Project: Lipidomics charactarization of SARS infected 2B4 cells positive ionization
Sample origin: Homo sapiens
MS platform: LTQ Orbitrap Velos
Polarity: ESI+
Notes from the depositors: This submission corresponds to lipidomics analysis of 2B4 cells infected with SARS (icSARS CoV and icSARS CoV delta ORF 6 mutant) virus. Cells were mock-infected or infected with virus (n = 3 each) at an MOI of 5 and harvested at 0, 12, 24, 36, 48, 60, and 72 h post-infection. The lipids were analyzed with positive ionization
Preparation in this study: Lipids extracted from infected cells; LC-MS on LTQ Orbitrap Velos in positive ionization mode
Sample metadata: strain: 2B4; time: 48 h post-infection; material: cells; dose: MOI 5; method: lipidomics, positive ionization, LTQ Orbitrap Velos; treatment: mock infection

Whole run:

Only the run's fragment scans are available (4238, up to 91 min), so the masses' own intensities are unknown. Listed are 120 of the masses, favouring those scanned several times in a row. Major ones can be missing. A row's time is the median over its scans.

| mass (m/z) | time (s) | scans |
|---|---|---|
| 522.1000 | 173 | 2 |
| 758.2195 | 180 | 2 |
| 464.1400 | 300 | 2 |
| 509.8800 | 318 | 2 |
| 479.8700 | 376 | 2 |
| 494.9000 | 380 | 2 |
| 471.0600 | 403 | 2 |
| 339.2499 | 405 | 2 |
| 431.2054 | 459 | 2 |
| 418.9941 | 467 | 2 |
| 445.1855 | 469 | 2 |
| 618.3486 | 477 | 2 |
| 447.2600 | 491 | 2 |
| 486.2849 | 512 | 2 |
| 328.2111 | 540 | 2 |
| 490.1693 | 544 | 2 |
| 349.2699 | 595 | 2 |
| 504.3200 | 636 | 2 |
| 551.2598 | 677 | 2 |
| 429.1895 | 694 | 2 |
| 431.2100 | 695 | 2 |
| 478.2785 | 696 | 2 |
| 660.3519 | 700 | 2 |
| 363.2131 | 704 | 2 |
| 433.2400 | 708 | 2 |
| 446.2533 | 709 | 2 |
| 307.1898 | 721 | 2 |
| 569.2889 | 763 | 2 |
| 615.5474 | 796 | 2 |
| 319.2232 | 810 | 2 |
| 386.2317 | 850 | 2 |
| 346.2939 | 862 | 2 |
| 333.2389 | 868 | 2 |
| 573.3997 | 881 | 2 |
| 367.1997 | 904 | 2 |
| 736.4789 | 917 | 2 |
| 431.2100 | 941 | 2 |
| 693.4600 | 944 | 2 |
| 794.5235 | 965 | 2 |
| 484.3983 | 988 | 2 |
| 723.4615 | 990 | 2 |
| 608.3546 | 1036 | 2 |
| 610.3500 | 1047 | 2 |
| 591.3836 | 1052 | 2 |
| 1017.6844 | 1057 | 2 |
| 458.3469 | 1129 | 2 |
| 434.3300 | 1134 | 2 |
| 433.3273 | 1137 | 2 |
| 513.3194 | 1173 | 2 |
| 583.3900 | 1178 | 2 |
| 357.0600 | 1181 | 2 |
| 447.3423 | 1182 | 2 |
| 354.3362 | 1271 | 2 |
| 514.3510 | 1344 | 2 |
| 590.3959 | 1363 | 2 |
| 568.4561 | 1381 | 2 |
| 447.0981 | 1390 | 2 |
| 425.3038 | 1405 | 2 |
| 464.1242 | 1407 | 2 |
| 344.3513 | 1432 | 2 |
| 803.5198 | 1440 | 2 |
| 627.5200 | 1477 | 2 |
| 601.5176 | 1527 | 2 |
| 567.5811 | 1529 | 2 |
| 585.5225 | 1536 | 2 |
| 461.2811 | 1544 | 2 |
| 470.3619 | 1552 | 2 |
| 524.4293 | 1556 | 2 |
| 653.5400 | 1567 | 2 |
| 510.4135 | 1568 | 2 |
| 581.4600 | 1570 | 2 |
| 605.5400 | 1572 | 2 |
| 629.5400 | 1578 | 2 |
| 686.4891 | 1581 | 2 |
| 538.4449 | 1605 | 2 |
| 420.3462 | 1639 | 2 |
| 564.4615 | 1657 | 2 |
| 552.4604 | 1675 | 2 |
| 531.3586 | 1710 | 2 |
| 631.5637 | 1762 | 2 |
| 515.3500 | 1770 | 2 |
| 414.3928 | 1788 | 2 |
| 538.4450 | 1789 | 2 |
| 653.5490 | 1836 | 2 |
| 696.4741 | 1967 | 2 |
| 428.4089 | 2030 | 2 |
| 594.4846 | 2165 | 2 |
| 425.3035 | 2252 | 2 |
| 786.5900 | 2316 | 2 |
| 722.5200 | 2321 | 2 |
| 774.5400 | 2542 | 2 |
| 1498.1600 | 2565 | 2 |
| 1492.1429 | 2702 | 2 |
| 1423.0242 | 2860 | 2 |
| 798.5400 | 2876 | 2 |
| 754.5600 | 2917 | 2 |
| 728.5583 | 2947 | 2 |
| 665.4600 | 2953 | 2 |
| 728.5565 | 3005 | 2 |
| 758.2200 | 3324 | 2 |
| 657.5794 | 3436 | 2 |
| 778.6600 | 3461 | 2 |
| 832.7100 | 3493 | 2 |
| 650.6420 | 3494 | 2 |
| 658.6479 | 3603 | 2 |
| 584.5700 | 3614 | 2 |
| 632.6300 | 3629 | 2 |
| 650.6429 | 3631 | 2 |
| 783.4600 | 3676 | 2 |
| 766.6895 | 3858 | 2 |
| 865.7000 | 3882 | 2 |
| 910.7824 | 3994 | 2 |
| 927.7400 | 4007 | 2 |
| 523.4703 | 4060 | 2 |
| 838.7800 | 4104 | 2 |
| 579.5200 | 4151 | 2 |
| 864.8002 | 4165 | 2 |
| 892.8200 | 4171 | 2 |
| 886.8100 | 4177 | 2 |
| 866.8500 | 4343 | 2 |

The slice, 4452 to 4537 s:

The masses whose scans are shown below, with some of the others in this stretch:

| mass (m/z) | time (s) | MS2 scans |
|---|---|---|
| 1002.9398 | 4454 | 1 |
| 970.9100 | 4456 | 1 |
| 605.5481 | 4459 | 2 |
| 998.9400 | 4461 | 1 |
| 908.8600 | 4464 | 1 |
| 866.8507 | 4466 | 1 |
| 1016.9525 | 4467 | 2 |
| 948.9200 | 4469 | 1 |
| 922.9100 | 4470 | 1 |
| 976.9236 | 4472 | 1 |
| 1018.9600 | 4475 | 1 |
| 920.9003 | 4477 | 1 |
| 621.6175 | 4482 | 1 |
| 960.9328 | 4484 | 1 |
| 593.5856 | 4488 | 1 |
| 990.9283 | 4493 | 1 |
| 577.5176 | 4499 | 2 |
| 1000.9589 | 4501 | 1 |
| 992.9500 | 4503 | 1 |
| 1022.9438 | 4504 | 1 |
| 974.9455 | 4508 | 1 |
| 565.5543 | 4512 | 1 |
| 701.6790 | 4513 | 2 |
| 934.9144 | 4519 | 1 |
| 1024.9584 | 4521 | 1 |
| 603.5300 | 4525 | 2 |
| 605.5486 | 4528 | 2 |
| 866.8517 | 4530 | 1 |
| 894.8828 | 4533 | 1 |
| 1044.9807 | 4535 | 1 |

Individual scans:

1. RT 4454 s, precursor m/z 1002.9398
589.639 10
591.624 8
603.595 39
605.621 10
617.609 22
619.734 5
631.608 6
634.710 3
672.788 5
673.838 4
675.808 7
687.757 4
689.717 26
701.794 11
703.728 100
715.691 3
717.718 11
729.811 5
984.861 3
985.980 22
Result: Ion formula probably C64H124NO6+.

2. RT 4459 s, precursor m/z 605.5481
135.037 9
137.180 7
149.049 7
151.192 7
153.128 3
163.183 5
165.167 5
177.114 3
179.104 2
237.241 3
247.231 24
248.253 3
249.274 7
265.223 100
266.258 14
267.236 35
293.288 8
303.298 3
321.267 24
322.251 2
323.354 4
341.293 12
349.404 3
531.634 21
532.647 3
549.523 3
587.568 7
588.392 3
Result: Composition C39H73O4+; not identified further. This scan alone may not settle the call. Much of the strong signal is not assigned to this ion.

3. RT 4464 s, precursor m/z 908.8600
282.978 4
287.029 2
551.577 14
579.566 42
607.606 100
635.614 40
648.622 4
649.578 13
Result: Ion formula probably C57H114NO6+. This scan alone may not settle the call.

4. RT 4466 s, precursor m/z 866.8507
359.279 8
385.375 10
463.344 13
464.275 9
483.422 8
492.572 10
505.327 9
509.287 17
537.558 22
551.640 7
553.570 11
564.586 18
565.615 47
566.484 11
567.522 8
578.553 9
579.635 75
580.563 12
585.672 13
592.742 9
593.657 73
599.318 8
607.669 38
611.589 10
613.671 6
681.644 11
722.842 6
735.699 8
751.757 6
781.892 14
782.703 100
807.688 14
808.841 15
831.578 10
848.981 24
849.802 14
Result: Ion formula probably C55H112NO5+.

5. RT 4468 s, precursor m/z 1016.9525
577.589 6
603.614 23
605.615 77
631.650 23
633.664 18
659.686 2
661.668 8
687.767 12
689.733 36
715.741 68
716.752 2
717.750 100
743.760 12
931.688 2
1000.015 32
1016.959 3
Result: Composition C65H126NO6+; not identified further. This scan alone may not settle the call.

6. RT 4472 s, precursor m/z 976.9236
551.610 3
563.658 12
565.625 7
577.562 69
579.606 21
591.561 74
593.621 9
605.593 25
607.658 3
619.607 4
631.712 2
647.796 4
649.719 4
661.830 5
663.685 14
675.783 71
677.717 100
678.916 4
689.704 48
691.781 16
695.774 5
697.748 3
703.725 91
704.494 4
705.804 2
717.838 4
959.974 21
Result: Composition C62H122NO6+; not identified further.

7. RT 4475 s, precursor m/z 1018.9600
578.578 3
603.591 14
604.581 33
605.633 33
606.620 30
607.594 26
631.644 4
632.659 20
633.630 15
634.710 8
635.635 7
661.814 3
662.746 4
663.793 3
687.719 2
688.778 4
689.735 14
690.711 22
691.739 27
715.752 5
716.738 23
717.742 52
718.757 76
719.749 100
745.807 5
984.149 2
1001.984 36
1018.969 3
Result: Composition C65H126NO6+; not identified further. Likely class: Glycerolipids. What was isolated is the M+2 isotope of that ion.

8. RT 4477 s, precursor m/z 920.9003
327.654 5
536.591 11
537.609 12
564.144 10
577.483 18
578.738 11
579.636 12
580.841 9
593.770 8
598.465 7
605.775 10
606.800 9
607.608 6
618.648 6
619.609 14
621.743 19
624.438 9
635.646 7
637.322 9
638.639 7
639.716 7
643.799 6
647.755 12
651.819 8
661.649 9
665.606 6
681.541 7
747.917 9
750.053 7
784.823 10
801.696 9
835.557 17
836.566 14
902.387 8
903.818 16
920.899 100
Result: Ion formula probably C59H118NO5+. This scan alone may not settle the call.

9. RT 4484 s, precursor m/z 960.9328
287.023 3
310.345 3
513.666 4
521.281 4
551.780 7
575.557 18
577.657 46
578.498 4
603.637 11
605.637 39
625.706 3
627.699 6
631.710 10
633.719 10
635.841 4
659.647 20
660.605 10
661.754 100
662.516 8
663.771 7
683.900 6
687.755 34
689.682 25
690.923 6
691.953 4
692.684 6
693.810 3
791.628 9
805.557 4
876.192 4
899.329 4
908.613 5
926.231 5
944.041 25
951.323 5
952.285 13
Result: Ion formula probably C62H122NO5+. This scan alone may not settle the call.

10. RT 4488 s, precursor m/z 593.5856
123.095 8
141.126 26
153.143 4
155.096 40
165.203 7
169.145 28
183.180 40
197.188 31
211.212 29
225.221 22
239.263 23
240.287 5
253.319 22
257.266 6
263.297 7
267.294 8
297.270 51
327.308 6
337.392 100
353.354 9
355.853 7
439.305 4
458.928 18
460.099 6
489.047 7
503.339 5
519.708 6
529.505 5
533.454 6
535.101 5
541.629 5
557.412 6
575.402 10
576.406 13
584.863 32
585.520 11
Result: Ion formula probably C39H77O3+. This scan alone may not settle the call. Much of the strong signal is not assigned to this ion.

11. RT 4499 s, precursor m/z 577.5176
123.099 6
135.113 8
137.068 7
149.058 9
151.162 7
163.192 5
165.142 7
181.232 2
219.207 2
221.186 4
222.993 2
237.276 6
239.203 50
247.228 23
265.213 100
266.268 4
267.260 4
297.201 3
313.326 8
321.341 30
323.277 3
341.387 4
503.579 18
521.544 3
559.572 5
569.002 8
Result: Ion formula probably C37H69O4+. Much of the strong signal is not assigned to this ion.

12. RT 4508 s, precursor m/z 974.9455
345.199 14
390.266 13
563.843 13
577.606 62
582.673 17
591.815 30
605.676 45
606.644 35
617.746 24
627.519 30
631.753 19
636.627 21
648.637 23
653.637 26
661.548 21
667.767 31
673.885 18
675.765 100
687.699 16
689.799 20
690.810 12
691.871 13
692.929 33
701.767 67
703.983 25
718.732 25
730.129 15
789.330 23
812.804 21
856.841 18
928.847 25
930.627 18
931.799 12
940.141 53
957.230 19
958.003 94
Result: Ion formula probably C63H124NO5+. This scan alone may not settle the call.

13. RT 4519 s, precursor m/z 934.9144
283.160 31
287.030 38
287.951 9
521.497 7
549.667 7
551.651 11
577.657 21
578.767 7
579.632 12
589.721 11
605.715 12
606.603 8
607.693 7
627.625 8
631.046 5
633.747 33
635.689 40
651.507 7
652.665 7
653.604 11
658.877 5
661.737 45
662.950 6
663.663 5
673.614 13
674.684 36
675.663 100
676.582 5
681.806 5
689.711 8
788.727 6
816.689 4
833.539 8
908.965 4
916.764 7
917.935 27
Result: Ion formula probably C60H120NO5+.

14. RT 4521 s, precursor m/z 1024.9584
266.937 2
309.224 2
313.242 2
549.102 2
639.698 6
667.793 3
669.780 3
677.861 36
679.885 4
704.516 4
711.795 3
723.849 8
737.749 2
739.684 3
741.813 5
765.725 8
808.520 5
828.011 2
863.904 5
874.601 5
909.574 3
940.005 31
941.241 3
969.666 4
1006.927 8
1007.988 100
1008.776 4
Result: Ion formula probably C67H126NO5+. This scan alone may not settle the call. Much of the strong signal is not assigned to this ion.

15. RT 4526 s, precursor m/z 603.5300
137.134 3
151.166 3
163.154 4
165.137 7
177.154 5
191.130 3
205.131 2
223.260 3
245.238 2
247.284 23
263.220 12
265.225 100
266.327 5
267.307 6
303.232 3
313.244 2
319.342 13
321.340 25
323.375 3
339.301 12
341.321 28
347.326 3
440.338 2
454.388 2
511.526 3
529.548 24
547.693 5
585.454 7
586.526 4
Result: Composition C39H71O4+; not identified further. This scan alone may not settle the call. Much of the strong signal is not assigned to this ion.

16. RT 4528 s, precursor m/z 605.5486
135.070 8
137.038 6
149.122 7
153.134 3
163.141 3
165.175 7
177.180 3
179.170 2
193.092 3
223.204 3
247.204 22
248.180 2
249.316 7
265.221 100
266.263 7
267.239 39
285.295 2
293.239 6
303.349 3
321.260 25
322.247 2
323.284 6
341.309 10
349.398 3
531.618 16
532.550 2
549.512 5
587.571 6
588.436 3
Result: Composition C39H73O4+; not identified further. This scan alone may not settle the call.

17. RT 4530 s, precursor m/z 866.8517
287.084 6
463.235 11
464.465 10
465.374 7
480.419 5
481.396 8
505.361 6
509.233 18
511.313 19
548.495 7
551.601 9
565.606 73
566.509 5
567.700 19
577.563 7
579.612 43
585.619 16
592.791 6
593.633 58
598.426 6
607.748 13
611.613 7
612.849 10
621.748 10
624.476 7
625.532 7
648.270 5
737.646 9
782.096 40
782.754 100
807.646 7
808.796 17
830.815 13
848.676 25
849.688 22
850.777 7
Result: Ion formula probably C55H112NO5+. This scan alone may not settle the call.

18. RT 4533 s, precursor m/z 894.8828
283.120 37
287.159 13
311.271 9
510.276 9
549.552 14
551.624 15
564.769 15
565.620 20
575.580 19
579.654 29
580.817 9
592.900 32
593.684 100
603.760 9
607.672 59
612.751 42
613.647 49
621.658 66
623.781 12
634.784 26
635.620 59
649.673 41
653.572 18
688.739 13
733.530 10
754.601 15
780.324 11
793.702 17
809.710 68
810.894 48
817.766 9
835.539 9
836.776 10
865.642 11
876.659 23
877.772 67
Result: Ion formula probably C57H116NO5+. This scan alone may not settle the call.

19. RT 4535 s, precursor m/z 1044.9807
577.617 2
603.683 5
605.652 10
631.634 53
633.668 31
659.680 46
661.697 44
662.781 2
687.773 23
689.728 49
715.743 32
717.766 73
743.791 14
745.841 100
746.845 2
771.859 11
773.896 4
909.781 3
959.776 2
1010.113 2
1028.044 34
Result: Ion formula probably C67H130NO6+. This scan alone may not settle the call.

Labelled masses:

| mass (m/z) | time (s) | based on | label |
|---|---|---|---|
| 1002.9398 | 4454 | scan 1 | tentatively C64H124NO6+ |
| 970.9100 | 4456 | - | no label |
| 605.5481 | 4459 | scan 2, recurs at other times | probably C39H73O4+ (the spectrum may be mixed) (perhaps background, or a peak's tail) |
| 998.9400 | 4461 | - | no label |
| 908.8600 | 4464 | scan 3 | tentatively C57H114NO6+ |
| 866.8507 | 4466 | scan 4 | tentatively C55H112NO5+ |
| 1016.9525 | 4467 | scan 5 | probably C65H126NO6+ |
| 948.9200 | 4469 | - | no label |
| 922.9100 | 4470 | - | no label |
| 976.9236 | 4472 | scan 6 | probably C62H122NO6+ |
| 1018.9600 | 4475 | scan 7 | perhaps an isotope peak of C65H126NO6+ |
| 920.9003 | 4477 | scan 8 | tentatively C59H118NO5+ |
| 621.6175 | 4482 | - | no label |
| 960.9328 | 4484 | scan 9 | tentatively C62H122NO5+ |
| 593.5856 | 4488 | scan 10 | tentatively C39H77O3+ (the spectrum may be mixed) |
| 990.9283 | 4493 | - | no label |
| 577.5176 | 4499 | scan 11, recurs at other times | tentatively C37H69O4+ (the spectrum may be mixed) (perhaps background, or a peak's tail) |
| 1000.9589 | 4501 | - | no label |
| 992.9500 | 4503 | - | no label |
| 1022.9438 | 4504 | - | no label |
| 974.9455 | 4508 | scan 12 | tentatively C63H124NO5+ |
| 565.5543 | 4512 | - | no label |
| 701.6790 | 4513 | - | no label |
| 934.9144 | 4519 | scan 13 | tentatively C60H120NO5+ |
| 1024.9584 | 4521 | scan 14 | tentatively C67H126NO5+ (the spectrum may be mixed) |
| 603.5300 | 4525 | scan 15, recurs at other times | probably C39H71O4+ (the spectrum may be mixed) (perhaps background, or a peak's tail) |
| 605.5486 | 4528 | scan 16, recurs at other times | probably C39H73O4+ (perhaps background, or a peak's tail) |
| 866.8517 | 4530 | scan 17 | tentatively C55H112NO5+ |
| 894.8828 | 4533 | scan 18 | tentatively C57H116NO5+ |
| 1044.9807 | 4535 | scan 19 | tentatively C67H130NO6+ |